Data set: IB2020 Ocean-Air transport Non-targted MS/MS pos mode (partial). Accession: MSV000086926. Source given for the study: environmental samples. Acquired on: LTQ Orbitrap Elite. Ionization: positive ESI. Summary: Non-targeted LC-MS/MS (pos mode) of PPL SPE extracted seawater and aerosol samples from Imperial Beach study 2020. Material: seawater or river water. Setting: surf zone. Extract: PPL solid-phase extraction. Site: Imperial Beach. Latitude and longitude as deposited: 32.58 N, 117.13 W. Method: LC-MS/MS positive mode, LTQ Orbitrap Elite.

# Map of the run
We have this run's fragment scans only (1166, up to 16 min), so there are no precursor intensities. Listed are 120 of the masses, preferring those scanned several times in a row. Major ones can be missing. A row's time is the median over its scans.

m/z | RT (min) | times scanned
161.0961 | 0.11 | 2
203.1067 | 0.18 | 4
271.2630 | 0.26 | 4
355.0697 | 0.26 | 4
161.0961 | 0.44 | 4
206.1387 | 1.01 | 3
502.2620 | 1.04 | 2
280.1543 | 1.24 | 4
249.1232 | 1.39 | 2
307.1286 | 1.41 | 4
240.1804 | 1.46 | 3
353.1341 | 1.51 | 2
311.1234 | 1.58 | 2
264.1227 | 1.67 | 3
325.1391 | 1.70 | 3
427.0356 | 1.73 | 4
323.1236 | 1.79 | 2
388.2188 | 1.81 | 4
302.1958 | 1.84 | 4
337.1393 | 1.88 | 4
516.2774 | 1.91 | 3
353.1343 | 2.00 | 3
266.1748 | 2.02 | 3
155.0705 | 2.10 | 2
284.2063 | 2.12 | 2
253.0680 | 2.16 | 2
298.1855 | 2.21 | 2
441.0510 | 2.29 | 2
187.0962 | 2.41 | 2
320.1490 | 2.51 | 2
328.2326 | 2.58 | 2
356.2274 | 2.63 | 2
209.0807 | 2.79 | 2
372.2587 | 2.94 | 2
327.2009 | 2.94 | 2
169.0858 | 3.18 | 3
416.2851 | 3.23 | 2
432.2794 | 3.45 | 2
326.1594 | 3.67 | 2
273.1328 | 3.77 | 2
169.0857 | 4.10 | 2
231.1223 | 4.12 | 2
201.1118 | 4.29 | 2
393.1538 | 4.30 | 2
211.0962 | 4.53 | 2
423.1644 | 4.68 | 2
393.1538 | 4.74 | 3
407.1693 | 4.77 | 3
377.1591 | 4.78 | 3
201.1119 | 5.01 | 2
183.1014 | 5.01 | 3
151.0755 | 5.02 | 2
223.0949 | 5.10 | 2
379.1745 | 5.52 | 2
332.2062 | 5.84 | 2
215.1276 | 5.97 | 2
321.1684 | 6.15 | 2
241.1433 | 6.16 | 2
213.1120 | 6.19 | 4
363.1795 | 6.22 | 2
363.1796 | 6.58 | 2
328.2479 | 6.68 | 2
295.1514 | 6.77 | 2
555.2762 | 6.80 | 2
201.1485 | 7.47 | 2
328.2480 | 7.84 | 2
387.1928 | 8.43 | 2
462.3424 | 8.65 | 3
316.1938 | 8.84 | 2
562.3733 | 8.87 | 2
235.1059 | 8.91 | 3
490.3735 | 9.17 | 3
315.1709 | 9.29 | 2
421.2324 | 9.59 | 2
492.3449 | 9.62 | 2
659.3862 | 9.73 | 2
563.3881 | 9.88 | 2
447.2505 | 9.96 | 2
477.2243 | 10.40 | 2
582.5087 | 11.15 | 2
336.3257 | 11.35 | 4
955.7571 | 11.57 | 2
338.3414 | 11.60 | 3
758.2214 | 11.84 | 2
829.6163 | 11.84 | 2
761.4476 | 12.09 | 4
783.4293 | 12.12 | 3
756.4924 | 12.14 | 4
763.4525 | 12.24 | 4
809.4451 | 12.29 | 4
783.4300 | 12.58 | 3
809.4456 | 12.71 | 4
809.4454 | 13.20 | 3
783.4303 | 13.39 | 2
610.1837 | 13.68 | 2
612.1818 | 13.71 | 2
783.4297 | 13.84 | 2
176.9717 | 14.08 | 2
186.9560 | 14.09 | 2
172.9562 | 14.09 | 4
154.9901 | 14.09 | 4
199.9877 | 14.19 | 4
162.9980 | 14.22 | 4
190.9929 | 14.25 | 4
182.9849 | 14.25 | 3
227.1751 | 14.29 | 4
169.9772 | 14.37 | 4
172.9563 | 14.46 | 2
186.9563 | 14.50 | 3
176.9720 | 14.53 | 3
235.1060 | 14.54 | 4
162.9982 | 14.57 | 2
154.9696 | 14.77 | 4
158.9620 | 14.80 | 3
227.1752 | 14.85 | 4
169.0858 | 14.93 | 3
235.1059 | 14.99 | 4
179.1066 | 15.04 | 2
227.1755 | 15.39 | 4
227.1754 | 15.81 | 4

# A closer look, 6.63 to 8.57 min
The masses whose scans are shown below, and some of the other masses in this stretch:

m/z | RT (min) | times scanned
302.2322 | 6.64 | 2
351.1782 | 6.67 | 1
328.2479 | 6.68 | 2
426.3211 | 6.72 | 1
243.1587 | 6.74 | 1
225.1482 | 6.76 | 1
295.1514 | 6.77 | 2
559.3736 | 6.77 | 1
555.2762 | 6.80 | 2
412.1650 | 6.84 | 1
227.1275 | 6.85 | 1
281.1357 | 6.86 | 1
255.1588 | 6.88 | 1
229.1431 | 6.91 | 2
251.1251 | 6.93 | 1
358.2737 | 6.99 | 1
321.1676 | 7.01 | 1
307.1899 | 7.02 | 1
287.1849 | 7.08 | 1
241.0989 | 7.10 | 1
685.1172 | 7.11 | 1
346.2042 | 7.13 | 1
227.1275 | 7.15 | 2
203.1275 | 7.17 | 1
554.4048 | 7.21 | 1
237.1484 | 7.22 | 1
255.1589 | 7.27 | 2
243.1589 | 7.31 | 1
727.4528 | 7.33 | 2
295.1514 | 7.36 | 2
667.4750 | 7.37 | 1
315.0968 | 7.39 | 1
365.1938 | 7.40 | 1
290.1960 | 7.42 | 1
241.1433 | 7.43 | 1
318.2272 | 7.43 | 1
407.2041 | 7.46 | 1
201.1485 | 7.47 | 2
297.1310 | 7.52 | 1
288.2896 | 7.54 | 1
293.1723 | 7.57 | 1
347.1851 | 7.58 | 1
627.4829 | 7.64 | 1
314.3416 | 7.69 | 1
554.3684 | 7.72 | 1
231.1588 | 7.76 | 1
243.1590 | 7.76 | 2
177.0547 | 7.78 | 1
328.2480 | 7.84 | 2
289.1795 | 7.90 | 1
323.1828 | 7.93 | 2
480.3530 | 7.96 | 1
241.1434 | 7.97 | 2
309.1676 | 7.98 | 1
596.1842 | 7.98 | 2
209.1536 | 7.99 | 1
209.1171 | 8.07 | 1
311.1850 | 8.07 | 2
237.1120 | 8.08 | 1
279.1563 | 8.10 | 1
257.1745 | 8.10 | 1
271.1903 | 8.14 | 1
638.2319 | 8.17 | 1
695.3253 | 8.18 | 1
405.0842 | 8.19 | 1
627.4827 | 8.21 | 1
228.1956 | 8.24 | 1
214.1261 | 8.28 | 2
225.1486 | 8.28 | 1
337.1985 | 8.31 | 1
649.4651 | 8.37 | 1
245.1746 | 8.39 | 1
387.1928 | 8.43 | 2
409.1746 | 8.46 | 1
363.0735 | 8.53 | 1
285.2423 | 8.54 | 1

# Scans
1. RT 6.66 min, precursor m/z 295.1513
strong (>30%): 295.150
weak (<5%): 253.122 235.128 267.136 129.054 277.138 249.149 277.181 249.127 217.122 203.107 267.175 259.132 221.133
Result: Best ion formula, uncertain: C12H19N6O3+. The call may need more than this one scan.

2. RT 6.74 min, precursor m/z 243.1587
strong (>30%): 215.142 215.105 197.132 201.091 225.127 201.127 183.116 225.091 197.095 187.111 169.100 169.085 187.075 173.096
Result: Ion formula C13H23O4+; adduct and structure open. This ion alone may not settle the call.

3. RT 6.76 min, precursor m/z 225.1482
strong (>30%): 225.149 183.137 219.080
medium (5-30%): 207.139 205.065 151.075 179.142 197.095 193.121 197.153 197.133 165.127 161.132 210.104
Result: Ion C13H21O3+, likely [M+H]+ of C13H20O3; structure open.

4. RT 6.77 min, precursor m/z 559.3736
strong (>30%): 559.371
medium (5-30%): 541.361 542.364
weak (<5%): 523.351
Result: Best ion formula, uncertain: C32H51N2O6+. Estimated probability 0.57.
Assigned peaks: m/z 541.361 C32H49N2O5+ loss of H2O | m/z 559.371 C32H51N2O6+ (precursor)
Candidates for C32H50N2O6 [M+H]+, with the chance of each: 0.12 CC1CC(C)CC(C)C(O)C(C#N)=CC=CCC(C2CCCC2C(=O)N2CCOCC2)OC(=O)CC(O)C(C)C1 | 0.04 CC1(C)CC(C(CC(=O)O)NC(=O)CON=C2C=C3CCC4C(CCC5(C)C4CCC5(C)O)C3(C)CC2)CCO1 | 0.84 other

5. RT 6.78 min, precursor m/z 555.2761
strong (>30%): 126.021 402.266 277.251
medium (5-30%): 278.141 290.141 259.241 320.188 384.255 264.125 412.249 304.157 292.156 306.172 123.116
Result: Ion C24H47N2O8S2+, likely [M+H]+ of C24H46N2O8S2; structure open. Estimated probability 0.75.
Assigned peaks: m/z 123.116 C9H15+ | m/z 126.021 C2H8NO3S+ | m/z 259.241 C19H31+ | m/z 264.125 C11H22NO4S+ | m/z 277.251 C19H33O+ | m/z 278.141 C12H24NO4S+ | m/z 290.141 C13H24NO4S+ | m/z 292.156 C13H26NO4S+ | m/z 304.157 C14H26NO4S+ | m/z 306.172 C14H28NO4S+ | m/z 320.188 C15H30NO4S+ | m/z 384.255 C21H38NO3S+ | m/z 402.266 C21H40NO4S+ | m/z 412.249 C22H38NO4S+

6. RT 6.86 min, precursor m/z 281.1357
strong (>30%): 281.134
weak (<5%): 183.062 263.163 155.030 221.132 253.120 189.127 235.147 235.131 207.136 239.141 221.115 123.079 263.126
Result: Best ion formula, uncertain: C13H22NaO5+. The call may need more than this one scan.

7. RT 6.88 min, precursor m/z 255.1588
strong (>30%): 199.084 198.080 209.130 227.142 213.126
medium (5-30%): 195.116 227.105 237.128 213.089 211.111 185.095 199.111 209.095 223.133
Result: Best ion formula, uncertain: C14H23O4+. The call may need more than this one scan.

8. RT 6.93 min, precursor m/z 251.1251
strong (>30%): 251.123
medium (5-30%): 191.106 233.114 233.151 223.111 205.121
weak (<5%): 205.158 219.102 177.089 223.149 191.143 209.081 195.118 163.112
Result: Ion formula C12H20NaO4+; adduct and structure open. This scan alone may not settle the call.

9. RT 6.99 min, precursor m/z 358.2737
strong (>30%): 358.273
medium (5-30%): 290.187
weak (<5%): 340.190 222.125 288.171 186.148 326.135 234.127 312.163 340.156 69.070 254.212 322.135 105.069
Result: Best ion formula, uncertain: C23H36NO2+. This scan alone may not settle the call.

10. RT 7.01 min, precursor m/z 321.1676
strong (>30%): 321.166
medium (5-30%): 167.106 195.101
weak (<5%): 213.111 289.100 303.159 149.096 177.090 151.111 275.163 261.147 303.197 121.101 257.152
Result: Best ion formula, uncertain: C16H26NaO5+. This scan alone may not settle the call. Estimated probability 0.60.
Assigned peaks: m/z 121.101 C9H13+ | m/z 149.096 C10H13O+ | m/z 151.111 C10H15O+ | m/z 167.106 C10H15O2+ | m/z 177.090 C11H13O2+ | m/z 195.101 C11H15O3+ | m/z 213.111 C11H17O4+ | m/z 261.147 C16H21O3+ | m/z 321.166 C16H26NaO5+ (precursor)

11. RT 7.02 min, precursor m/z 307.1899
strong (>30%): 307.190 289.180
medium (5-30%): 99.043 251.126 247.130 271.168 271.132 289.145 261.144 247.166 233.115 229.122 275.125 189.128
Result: Ion formula C18H27O4+; adduct and structure open.

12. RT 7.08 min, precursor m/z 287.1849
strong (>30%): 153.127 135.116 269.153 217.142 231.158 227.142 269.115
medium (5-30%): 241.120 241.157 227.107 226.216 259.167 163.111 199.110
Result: Ion formula C15H27O5+; adduct and structure open. This scan alone may not settle the call. Estimated probability 0.91.
Assigned peaks: m/z 135.116 C10H15+ | m/z 153.127 C10H17O+ | m/z 199.110 C14H15O+ | m/z 217.142 C11H21O4+ loss of C4H6O | m/z 231.158 C12H23O4+ loss of C3H4O

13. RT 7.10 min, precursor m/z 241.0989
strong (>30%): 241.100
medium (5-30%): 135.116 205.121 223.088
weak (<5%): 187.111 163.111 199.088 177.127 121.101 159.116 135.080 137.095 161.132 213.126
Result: Precursor loses H2O to 223.088, HCl to 205.121, C2H2O to 199.088. Candidate ion formulas, none certain: C13H18ClO2+, score 0.52. Assuming C13H18ClO2+: fragments: 223.088 C13H16ClO+, 205.121 C13H17O2+, 199.088 C11H16ClO+, 187.111 C13H15O+, 177.127 C12H17O+, 163.111 C11H15O+, 161.132 C12H17+, 159.116 C12H15+, 137.095 C9H13O+, 135.116 C10H15+, 135.080 C9H11O+, 121.101 C9H13+. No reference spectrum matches.

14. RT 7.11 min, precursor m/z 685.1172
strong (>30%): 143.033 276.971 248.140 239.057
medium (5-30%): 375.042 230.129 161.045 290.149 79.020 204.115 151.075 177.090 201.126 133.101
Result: Small ions: 151.075 C9H11O2+, 143.033 C6H7O4+, 133.101 C10H13+. No formula scored well. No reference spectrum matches.

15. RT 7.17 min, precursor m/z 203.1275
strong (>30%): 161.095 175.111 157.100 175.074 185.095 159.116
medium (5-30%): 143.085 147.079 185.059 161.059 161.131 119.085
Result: Small ions: 147.079 C10H11O+. No formula scored well. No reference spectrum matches.

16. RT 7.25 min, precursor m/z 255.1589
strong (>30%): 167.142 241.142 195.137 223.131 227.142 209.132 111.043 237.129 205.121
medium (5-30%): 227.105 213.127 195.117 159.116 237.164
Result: Ion C14H23O4+, likely [M+H]+ of C14H22O4; structure open. Estimated probability 0.76.
Assigned peaks: m/z 111.043 C6H7O2+ | m/z 159.116 C12H15+ | m/z 167.142 C11H19O+ loss of C3H4O3 | m/z 195.137 C12H19O2+ loss of C2H4O2 | m/z 205.121 C13H17O2+ | m/z 241.142 C13H21O4+ loss of CH2

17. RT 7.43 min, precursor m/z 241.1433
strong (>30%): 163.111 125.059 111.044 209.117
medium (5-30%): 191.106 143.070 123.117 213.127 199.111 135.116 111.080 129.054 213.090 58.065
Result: Ion formula C13H21O4+; adduct and structure open. Estimated probability 0.99.
Assigned peaks: m/z 111.044 C6H7O2+ | m/z 111.080 C7H11O+ | m/z 123.117 C9H15+ | m/z 125.059 C7H9O2+ | m/z 129.054 C6H9O3+ | m/z 135.116 C10H15+ | m/z 143.070 C7H11O3+ loss of C6H10O | m/z 163.111 C11H15O+ loss of C2H6O3 | m/z 191.106 C12H15O2+ | m/z 209.117 C12H17O3+ loss of CH4O

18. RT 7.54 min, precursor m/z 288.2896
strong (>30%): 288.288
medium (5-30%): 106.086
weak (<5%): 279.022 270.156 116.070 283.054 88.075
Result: Ion formula C17H38NO2+; adduct and structure open. Estimated probability 0.99.

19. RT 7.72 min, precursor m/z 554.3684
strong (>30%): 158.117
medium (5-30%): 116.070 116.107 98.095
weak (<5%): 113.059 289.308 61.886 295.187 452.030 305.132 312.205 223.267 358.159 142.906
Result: Ion formula C30H52NO8+; adduct and structure open. Estimated probability 1.00.
Assigned peaks: m/z 98.095 C6H12N+ | m/z 113.059 C6H9O2+ | m/z 116.070 C5H10NO2+ | m/z 116.107 C6H14NO+ | m/z 158.117 C8H16NO2+

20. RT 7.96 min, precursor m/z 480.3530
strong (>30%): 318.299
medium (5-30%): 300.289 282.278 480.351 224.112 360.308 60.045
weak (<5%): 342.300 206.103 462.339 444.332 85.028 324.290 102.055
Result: Ion formula C24H50NO8+; adduct and structure open. Estimated probability 1.00.
Assigned peaks: m/z 60.045 C2H6NO+ | m/z 224.112 C8H18NO6+ | m/z 282.278 C18H36NO+ | m/z 300.289 C18H38NO2+ | m/z 318.299 C18H40NO3+ | m/z 360.308 C20H42NO4+ | m/z 480.351 C24H50NO8+ (precursor)

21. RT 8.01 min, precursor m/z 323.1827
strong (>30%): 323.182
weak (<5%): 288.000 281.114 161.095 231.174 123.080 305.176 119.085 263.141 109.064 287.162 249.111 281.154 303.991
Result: Best ion formula, uncertain: C16H28NaO5+. This ion alone may not settle the call.

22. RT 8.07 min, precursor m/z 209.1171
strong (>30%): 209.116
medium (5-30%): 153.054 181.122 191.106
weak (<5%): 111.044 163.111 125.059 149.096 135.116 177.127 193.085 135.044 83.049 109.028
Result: Ion formula C12H17O3+; adduct and structure open. Estimated probability 1.00.
Assigned peaks: m/z 83.049 C5H7O+ | m/z 109.028 C6H5O2+ | m/z 111.044 C6H7O2+ loss of C6H10O | m/z 125.059 C7H9O2+ loss of C5H8O | m/z 135.044 C8H7O2+ loss of C4H10O | m/z 135.116 C10H15+ loss of C2H2O3 | m/z 149.096 C10H13O+ loss of C2H4O2 | m/z 153.054 C8H9O3+ loss of C4H8 | m/z 163.111 C11H15O+ loss of CH2O2 | m/z 181.122 C11H17O2+ loss of CO | m/z 191.106 C12H15O2+ loss of H2O | m/z 193.085 C11H13O3+ loss of CH4 | m/z 209.116 C12H17O3+ (precursor)

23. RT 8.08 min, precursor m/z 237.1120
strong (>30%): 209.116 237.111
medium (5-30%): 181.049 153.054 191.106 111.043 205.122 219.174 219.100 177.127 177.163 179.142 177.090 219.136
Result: Ion formula C13H17O4+; adduct and structure open. Estimated probability 0.99.
Assigned peaks: m/z 111.043 C6H7O2+ | m/z 153.054 C8H9O3+ loss of C5H8O | m/z 177.090 C11H13O2+ loss of C2H4O2 | m/z 181.049 C9H9O4+ loss of C4H8 | m/z 191.106 C12H15O2+ loss of CH2O2 | m/z 209.116 C12H17O3+ loss of CO | m/z 219.100 C13H15O3+ loss of H2O | m/z 237.111 C13H17O4+ (precursor)

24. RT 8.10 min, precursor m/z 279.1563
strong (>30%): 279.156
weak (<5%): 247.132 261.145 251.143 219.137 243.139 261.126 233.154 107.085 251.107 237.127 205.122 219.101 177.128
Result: Best ion formula, uncertain: C14H24NaO4+.

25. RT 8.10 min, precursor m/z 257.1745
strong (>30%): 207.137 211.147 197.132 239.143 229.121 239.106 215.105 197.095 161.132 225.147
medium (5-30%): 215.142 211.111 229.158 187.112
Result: A weak lead: FA 13:2;O2 methyl ester, C14H24O4, [M+H]+.

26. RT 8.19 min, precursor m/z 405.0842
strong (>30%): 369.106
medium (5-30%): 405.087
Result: Precursor loses HCl to 369.106. Candidate ion formulas, none certain: C19H18ClN2O6+, score 0.14. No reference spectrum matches.

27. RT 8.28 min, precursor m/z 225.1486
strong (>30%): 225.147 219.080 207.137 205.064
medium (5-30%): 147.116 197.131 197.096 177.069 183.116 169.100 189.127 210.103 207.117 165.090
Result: Best ion formula, uncertain: C13H21O3+. May be an in-source fragment.

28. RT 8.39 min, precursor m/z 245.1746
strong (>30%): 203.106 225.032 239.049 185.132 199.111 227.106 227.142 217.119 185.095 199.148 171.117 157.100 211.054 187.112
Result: Best ion formula, uncertain: C13H25O4+. This ion alone may not settle the call.

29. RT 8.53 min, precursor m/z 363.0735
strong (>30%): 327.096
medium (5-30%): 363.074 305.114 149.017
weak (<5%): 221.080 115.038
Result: Best ion formula, uncertain: C14H22Cl2NaO5+. Estimated probability 0.51.
Assigned peaks: m/z 305.114 C14H22ClO5+ loss of ClNa | m/z 327.096 C14H21ClNaO5+ loss of HCl | m/z 363.074 C14H22Cl2NaO5+ (precursor)

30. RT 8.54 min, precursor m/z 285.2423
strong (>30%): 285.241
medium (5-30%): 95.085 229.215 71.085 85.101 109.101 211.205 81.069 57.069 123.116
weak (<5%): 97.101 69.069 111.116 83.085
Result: MG 14:0, C17H34O4, [M+H-H2O]+ (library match).
Assigned peaks: m/z 57.069 C4H9+ | m/z 69.069 C5H9+ | m/z 71.085 C5H11+ | m/z 81.069 C6H9+ | m/z 83.085 C6H11+ | m/z 85.101 C6H13+ | m/z 95.085 C7H11+ | m/z 97.101 C7H13+ | m/z 109.101 C8H13+ | m/z 111.116 C8H15+ | m/z 123.116 C9H15+ | m/z 211.205 C14H27O+ loss of C3H6O2 | m/z 229.215 C14H29O2+ loss of C3H4O | m/z 285.241 C17H33O3+ (precursor)

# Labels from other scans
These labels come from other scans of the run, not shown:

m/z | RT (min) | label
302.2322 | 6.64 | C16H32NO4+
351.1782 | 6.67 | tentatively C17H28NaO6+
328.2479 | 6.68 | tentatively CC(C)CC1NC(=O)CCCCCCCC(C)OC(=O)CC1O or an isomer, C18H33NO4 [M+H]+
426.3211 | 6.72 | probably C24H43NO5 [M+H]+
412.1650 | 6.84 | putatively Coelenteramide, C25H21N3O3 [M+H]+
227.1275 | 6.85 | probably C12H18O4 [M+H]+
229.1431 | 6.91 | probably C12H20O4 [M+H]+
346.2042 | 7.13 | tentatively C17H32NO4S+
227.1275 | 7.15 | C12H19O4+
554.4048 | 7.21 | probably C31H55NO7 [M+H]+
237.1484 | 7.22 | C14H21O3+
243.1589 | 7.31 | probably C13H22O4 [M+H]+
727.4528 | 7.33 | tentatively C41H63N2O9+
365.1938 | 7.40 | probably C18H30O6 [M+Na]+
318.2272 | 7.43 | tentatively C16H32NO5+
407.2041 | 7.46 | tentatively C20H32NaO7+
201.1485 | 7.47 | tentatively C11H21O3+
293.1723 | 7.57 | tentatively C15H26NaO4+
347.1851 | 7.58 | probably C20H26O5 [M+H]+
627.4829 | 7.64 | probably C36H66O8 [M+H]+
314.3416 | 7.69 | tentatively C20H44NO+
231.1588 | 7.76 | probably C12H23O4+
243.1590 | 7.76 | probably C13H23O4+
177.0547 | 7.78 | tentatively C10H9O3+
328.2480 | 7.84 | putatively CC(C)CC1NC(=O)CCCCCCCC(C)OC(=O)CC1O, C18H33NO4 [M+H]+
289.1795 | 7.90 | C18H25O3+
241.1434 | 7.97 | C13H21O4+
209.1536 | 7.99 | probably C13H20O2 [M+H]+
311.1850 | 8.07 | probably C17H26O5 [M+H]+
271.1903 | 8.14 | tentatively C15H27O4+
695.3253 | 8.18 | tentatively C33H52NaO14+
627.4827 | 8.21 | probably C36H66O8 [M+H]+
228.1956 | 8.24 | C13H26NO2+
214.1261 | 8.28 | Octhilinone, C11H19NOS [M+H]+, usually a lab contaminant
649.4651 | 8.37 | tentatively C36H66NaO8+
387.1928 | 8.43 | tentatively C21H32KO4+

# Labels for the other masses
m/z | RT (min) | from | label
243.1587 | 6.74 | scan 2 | probably C13H23O4+
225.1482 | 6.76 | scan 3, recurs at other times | probably C13H20O3 [M+H]+ (perhaps background, or a peak's tail)
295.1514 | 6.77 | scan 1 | tentatively C12H19N6O3+
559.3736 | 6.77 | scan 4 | tentatively C32H51N2O6+
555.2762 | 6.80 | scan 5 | probably C24H46N2O8S2 [M+H]+
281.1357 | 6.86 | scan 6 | tentatively C13H22NaO5+
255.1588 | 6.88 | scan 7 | tentatively C14H23O4+
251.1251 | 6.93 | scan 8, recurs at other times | probably C12H20NaO4+ (perhaps background, or a peak's tail)
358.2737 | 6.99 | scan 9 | tentatively C23H36NO2+
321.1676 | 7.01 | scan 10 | tentatively C16H26NaO5+
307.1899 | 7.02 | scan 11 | probably C18H27O4+
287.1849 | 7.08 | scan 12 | probably C15H27O5+
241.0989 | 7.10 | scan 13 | unknown
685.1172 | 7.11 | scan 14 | unknown
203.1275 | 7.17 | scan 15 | unknown
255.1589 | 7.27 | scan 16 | probably C14H22O4 [M+H]+
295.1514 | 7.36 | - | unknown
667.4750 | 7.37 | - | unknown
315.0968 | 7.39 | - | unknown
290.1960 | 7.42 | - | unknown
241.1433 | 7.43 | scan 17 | C13H21O4+
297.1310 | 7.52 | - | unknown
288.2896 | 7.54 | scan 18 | C17H38NO2+
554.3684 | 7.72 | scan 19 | C30H52NO8+
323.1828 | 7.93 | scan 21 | tentatively C16H28NaO5+
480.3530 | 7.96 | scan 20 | C24H50NO8+
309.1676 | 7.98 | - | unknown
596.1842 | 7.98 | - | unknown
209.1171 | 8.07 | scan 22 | C12H17O3+
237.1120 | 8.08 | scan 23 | C13H17O4+
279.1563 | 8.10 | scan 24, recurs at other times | tentatively C14H24NaO4+ (perhaps background, or a peak's tail)
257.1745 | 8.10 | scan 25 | tentatively FA 13:2;O2 methyl ester, C14H24O4 [M+H]+
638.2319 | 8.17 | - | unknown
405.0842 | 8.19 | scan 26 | unknown
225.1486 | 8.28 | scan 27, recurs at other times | tentatively C13H21O3+ (perhaps background, or a peak's tail)
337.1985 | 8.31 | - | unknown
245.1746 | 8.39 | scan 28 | tentatively C13H25O4+
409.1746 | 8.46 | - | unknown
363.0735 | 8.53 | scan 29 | tentatively C14H22Cl2NaO5+
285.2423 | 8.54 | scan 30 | putatively MG 14:0, C17H34O4 [M+H-H2O]+